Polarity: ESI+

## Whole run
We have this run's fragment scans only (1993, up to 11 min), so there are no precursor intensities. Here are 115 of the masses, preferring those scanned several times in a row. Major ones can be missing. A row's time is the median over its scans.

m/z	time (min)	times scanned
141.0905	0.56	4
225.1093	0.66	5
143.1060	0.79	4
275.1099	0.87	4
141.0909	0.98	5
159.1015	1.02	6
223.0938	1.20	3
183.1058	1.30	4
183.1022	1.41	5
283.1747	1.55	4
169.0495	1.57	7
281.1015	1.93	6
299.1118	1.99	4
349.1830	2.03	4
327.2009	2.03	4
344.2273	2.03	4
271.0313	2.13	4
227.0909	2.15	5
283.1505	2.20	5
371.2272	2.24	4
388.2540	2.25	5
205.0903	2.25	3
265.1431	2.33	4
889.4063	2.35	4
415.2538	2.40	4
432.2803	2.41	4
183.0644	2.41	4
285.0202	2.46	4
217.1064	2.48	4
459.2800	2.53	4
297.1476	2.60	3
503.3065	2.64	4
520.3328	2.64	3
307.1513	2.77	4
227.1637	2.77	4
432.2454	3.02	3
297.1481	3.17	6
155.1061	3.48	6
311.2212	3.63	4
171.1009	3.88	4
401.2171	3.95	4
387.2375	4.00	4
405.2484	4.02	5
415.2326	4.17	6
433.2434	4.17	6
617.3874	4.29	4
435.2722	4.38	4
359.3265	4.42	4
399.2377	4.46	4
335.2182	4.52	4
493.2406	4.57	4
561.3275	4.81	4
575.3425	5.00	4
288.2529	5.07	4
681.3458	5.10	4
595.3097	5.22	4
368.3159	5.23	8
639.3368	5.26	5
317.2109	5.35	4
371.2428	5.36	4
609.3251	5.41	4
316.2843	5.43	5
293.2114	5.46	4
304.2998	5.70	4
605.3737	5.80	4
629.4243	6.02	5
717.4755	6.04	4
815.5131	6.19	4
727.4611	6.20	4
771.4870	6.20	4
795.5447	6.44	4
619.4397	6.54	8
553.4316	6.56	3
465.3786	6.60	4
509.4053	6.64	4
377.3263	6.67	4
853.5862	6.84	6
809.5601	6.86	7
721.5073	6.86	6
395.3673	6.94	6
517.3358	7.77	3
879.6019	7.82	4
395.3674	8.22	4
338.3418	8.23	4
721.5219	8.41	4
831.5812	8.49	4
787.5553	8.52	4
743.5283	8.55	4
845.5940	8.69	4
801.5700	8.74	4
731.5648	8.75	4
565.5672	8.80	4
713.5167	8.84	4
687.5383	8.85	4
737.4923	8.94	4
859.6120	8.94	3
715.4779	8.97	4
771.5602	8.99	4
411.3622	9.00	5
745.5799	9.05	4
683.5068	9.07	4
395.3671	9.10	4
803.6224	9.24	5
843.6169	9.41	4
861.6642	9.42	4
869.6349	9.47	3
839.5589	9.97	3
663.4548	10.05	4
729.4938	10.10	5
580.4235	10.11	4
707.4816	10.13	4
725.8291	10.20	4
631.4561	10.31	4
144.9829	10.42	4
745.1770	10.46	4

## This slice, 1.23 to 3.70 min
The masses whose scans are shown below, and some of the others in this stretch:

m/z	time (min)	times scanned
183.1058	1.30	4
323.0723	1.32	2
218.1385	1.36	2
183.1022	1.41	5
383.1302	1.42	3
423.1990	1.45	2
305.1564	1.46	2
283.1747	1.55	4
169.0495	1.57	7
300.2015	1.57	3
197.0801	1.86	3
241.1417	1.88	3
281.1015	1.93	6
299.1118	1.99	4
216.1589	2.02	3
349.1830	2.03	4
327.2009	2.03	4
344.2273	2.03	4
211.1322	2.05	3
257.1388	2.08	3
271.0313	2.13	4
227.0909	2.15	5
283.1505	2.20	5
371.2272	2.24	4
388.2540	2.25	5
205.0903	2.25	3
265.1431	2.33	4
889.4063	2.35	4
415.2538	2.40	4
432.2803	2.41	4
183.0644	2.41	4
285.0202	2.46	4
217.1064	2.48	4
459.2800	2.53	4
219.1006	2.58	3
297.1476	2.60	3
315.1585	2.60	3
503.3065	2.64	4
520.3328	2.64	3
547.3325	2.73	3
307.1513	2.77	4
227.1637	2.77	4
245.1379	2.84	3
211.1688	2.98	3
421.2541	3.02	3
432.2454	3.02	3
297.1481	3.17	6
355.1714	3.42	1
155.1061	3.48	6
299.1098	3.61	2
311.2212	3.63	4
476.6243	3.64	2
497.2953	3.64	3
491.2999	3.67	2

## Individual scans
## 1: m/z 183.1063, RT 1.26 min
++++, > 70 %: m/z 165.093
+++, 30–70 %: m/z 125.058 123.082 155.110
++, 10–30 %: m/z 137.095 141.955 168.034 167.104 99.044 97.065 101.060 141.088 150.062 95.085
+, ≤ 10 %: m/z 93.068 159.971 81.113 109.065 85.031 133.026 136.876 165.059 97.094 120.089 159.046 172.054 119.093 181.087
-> Losses from the precursor: CO to 155.110.

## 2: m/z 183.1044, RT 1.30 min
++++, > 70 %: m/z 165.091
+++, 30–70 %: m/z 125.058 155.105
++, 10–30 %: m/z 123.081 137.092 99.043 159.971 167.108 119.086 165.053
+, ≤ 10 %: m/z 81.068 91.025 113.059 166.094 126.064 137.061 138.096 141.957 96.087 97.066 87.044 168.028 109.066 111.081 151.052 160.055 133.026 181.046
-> Not annotated.

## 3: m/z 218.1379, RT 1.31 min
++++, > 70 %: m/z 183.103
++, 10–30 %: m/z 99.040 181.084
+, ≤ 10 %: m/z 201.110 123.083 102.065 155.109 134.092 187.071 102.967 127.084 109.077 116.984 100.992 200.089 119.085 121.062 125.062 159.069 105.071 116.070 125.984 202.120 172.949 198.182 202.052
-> Tentative composition C10H20NO4+.

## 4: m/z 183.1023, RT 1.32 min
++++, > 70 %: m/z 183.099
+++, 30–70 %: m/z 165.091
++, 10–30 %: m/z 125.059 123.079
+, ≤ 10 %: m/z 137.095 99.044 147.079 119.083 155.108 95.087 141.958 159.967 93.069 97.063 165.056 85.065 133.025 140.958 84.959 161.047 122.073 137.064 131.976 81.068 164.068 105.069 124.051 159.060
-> Losses from the precursor: H2O to 165.091, CO to 155.108. Small ions: 125.059 C7H9O2+, 99.044 C5H7O2+, 93.069 C7H9+, 85.065 C5H9O+.

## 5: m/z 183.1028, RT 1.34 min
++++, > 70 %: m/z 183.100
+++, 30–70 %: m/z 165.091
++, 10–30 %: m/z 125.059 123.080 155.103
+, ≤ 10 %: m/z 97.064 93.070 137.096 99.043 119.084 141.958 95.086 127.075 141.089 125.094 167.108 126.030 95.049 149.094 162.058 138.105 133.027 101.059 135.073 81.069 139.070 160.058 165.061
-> Losses from the precursor: H2O to 165.091. Small ions: 137.096 C9H13O+, 127.075 C7H11O2+, 125.059 C7H9O2+, 97.064 C6H9O+, 95.086 C7H11+, 95.049 C6H7O+, 93.070 C7H9+.

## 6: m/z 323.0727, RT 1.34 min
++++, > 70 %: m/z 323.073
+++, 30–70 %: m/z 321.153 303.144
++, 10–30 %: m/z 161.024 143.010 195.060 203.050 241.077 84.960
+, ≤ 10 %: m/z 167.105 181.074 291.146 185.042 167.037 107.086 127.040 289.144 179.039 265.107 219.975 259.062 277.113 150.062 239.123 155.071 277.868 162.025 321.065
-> Losses from the precursor: C6H12O6 to 143.010. Small ions: 107.086 C8H11+.

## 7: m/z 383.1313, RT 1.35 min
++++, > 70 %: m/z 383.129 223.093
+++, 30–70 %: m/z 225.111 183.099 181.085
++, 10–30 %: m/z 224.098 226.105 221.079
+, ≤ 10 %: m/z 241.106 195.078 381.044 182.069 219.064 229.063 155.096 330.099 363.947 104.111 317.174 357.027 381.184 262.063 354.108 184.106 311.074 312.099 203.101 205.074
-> Likely formula C16H24O9 ([M+Na]+, ion C16H24NaO9+). Estimated probability 0.73.
Peak assignments:
m/z 181.085 C10H13O3+
m/z 183.099 C8H16NaO3+
m/z 221.079 C10H14NaO4+ (loss of C6H10O5)
m/z 223.093 C10H16NaO4+ (loss of C6H8O5)
m/z 225.111 C12H17O4+ (loss of C4H7NaO5)
m/z 241.106 C12H17O5+ (loss of C4H7NaO4)
m/z 383.129 C16H24NaO9+ (precursor)

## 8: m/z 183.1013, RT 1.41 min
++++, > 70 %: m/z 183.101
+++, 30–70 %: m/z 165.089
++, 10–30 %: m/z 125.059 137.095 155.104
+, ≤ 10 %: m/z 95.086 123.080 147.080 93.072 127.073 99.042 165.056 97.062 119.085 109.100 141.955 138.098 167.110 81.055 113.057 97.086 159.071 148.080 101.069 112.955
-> The ion is C10H15O3+. A better scan would help confirm this.

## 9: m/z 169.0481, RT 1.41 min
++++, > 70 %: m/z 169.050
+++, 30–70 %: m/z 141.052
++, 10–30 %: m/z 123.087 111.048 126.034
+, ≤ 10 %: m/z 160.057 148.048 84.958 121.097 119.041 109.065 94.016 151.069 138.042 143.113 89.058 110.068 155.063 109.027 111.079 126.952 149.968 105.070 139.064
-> Losses from the precursor: CO to 141.052, C2H4O2 to 109.027, C2H5NO2 to 94.016. Small ions: 109.065 C7H9O+.

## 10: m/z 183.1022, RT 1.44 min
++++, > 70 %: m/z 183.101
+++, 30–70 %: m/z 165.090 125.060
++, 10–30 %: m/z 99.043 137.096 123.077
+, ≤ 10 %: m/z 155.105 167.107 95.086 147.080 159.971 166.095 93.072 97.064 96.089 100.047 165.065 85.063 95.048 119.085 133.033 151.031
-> Likely formula C10H14O3 ([M+H]+, ion C10H15O3+). A better scan would help confirm this. Estimated probability 0.75.
Peak assignments:
m/z 95.048 C6H7O+ (loss of C4H8O2)
m/z 95.086 C7H11+ (loss of C3H4O3)
m/z 97.064 C6H9O+ (loss of C4H6O2)
m/z 99.043 C5H7O2+ (loss of C5H8O)
m/z 119.085 C9H11+ (loss of CH2O2 + H2O)
m/z 125.060 C7H9O2+ (loss of C3H6O)
m/z 137.096 C9H13O+ (loss of CH2O2)
m/z 147.080 C10H11O+ (loss of 2 H2O)
m/z 155.105 C9H15O2+ (loss of CO)
m/z 165.090 C10H13O2+ (loss of H2O)
m/z 183.101 C10H15O3+ (precursor)

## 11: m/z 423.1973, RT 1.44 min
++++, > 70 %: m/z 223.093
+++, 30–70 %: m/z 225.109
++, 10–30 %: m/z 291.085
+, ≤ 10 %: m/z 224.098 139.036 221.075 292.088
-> Tentative composition C20H32NaO8+. A better scan would help confirm this. Estimated probability 0.67.
Peak assignments:
m/z 139.036 C5H8NaO3+
m/z 223.093 C10H16NaO4+
m/z 225.109 C10H18NaO4+ (loss of C10H14O4)

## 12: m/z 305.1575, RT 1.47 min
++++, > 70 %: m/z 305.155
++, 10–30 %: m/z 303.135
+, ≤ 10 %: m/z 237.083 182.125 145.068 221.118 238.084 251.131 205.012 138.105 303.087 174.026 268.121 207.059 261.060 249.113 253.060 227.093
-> The ion is C12H26NaO7+. This ion alone may not settle the call.

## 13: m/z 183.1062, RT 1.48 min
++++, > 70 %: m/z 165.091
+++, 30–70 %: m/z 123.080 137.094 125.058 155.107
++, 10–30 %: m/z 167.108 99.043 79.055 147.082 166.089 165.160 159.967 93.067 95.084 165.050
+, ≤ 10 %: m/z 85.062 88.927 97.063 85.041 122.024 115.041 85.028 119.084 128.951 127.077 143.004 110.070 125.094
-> Unknown.

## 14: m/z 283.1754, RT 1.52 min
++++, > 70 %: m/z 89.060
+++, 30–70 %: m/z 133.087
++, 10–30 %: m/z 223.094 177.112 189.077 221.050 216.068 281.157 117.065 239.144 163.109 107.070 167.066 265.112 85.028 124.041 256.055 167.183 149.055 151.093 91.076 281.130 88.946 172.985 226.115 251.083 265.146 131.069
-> [M+H]+ of C12H26O7; best candidate, uncertain: Hexaethylene glycol, OCCOCCOCCOCCOCCOCCO.

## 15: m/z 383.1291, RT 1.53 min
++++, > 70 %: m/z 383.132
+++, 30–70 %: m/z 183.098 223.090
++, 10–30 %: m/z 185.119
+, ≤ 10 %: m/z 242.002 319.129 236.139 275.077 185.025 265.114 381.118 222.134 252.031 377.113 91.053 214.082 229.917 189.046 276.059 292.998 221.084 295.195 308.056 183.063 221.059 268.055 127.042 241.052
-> Tentative composition C16H24NaO9+. A better scan would help confirm this.

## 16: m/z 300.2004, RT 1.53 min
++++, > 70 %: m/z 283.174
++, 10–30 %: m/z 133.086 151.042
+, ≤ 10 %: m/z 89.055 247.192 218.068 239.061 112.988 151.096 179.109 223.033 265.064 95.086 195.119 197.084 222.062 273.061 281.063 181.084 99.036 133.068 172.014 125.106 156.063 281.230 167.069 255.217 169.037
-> Comes out with scan 14, and together they fit one molecule, C12H26O7, as [M+H]+ there and [M+NH4]+ here. [M+NH4]+ of C12H26O7; best candidate, uncertain: Hexaethylene glycol, OCCOCCOCCOCCOCCOCCO. A better scan would help confirm this. Estimated probability 0.53.
Peak assignments:
m/z 95.086 C7H11+
m/z 133.086 C6H13O3+
m/z 151.096 C6H15O4+ (loss of C6H15NO3)
m/z 283.174 C12H27O7+ (loss of NH3)
Candidates for C12H26O7 [M+NH4]+, with the chance of each:
Hexaethylene glycol, OCCOCCOCCOCCOCCOCCO 0.53
not listed 0.47

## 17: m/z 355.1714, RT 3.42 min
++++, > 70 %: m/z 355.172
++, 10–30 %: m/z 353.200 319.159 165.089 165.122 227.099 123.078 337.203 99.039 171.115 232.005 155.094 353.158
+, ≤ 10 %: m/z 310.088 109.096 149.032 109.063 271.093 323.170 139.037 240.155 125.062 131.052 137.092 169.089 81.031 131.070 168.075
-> Small ions: 171.115 C13H15+, 165.122 C6H17N2O3+, 131.070 C6H11O3+.

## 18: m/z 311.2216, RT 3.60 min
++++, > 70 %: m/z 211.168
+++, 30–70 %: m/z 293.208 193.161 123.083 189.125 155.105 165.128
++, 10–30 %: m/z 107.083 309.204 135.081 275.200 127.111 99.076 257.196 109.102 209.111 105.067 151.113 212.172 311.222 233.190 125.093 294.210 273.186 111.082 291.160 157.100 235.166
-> The ion is C18H31O4+. A better scan would help confirm this.

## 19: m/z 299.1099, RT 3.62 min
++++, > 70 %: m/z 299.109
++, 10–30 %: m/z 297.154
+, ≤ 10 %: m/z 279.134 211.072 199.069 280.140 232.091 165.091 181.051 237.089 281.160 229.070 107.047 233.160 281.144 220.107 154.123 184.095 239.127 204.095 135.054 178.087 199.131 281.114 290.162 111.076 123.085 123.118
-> Tentative composition C12H20NaO7+. A better scan would help confirm this.

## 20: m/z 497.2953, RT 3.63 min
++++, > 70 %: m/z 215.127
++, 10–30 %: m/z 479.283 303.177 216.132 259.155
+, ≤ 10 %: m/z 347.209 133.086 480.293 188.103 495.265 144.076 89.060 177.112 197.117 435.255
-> Tentative composition C23H45O11+. A better scan would help confirm this. Estimated probability 0.72.
Peak assignments:
m/z 89.060 C4H9O2+
m/z 133.086 C6H13O3+
m/z 177.112 C8H17O4+
m/z 197.117 C11H17O3+
m/z 215.127 C11H19O4+
m/z 479.283 C23H43O10+ (loss of H2O)
Candidates for C23H44O11 [M+H]+, with the chance of each:
C#CCOCCOCCOCCOCCOCCOCCOCCOCCOCCOCCO 0.13
not listed 0.87

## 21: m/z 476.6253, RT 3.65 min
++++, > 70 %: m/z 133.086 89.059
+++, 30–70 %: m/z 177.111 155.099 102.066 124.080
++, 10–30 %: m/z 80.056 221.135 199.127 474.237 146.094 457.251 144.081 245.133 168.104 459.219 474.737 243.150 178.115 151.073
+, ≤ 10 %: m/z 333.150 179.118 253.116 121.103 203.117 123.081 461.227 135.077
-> Small ions: 133.086 C6H13O3+, 89.059 C4H9O2+.

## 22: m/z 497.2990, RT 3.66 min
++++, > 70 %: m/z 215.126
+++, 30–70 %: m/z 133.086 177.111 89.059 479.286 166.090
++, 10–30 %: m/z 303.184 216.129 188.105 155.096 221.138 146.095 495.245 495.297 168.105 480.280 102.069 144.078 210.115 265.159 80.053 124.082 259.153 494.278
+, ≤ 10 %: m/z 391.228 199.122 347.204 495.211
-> Losses from the precursor: H2O to 479.286. Small ions: 133.086 C6H13O3+, 89.059 C4H9O2+.

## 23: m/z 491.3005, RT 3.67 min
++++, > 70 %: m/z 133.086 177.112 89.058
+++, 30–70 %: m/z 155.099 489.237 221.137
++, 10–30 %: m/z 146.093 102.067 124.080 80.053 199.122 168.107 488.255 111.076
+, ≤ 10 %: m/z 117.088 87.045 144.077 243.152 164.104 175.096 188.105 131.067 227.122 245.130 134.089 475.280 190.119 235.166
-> Tentative composition C28H43O7+. A better scan would help confirm this. Estimated probability 0.78.
Peak assignments:
m/z 175.096 C8H15O4+

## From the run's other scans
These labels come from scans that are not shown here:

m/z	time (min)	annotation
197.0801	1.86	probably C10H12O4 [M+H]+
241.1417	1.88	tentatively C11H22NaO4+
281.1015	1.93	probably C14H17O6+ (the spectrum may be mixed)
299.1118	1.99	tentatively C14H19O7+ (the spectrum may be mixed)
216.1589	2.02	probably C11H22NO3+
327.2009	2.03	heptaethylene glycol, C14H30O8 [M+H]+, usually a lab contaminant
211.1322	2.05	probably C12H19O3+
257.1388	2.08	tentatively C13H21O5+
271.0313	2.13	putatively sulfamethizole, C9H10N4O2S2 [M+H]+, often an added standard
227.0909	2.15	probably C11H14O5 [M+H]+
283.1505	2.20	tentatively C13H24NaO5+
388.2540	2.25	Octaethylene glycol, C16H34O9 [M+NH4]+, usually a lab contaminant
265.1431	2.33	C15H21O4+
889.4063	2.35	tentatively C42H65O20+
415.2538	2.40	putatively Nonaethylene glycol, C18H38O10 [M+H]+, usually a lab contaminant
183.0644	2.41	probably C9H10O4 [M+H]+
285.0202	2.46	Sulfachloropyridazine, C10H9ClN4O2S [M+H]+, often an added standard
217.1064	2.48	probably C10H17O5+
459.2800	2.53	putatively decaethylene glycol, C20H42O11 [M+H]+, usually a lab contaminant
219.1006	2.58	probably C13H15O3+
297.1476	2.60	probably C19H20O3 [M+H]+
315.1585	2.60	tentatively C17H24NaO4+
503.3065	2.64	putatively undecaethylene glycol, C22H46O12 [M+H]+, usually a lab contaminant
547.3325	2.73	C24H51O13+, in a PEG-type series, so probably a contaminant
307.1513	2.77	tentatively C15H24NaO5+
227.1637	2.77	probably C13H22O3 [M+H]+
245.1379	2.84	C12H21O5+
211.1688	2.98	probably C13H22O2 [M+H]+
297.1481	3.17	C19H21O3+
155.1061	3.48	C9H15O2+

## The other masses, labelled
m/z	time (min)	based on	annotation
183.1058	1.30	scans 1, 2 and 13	unlabelled
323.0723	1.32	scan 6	unlabelled
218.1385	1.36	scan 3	tentatively C10H20NO4+
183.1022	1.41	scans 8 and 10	probably C10H14O3 [M+H]+
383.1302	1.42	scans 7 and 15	probably C16H24O9 [M+Na]+
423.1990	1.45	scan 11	tentatively C20H32NaO8+
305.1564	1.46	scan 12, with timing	probably [M+Na]+ of the molecule that gives 283.1747 (tentatively Hexaethylene glycol), usually a lab contaminant
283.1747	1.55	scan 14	tentatively Hexaethylene glycol, C12H26O7 [M+H]+, usually a lab contaminant
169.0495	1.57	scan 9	unlabelled
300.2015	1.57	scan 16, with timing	probably [M+NH4]+ of the molecule that gives 283.1747 (tentatively Hexaethylene glycol), usually a lab contaminant
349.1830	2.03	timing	probably [M+Na]+ of the molecule that gives 327.2009 (heptaethylene glycol), usually a lab contaminant
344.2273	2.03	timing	probably [M+NH4]+ of the molecule that gives 327.2009 (heptaethylene glycol), usually a lab contaminant
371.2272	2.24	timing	probably [M+H]+ of the molecule that gives 388.2540 (Octaethylene glycol), usually a lab contaminant
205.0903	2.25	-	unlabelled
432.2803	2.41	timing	probably [M+NH4]+ of the molecule that gives 415.2538 (putatively Nonaethylene glycol), usually a lab contaminant
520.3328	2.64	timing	probably [M+NH4]+ of the molecule that gives 503.3065 (putatively undecaethylene glycol), usually a lab contaminant
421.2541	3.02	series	probably an ethoxylated polymer, one of a series 44.026 Da apart in neutral mass
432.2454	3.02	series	probably an ethoxylated polymer, one of a series 44.026 Da apart in neutral mass
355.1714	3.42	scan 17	unlabelled
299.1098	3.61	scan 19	tentatively C12H20NaO7+
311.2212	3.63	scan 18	probably C18H31O4+
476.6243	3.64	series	probably an ethoxylated polymer, one of a series 44.026 Da apart in neutral mass
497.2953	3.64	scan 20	tentatively C23H45O11+, in a PEG-type series, so probably a contaminant
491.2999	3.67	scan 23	tentatively C28H43O7+, in a PEG-type series, so probably a contaminant

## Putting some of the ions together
- At 1.55 min, 3 masses probably come from one molecule, tentatively Hexaethylene glycol (C12H26O7), usually a lab contaminant: 283.1747 [M+H]+, 305.1564 [M+Na]+ and 300.2015 [M+NH4]+.
- At 2.03 min, 3 masses probably come from one molecule, heptaethylene glycol (C14H30O8), usually a lab contaminant: 327.2009 [M+H]+, 349.1830 [M+Na]+ and 344.2273 [M+NH4]+.
- At 2.25 min, 2 masses probably come from one molecule, Octaethylene glycol (C16H34O9), usually a lab contaminant: 388.2540 [M+NH4]+ and 371.2272 [M+H]+.
- At 2.40 min, 2 masses probably come from one molecule, putatively Nonaethylene glycol (C18H38O10), usually a lab contaminant: 415.2538 [M+H]+ and 432.2803 [M+NH4]+.
- At 2.64 min, 2 masses probably come from one molecule, putatively undecaethylene glycol (C22H46O12), usually a lab contaminant: 503.3065 [M+H]+ and 520.3328 [M+NH4]+.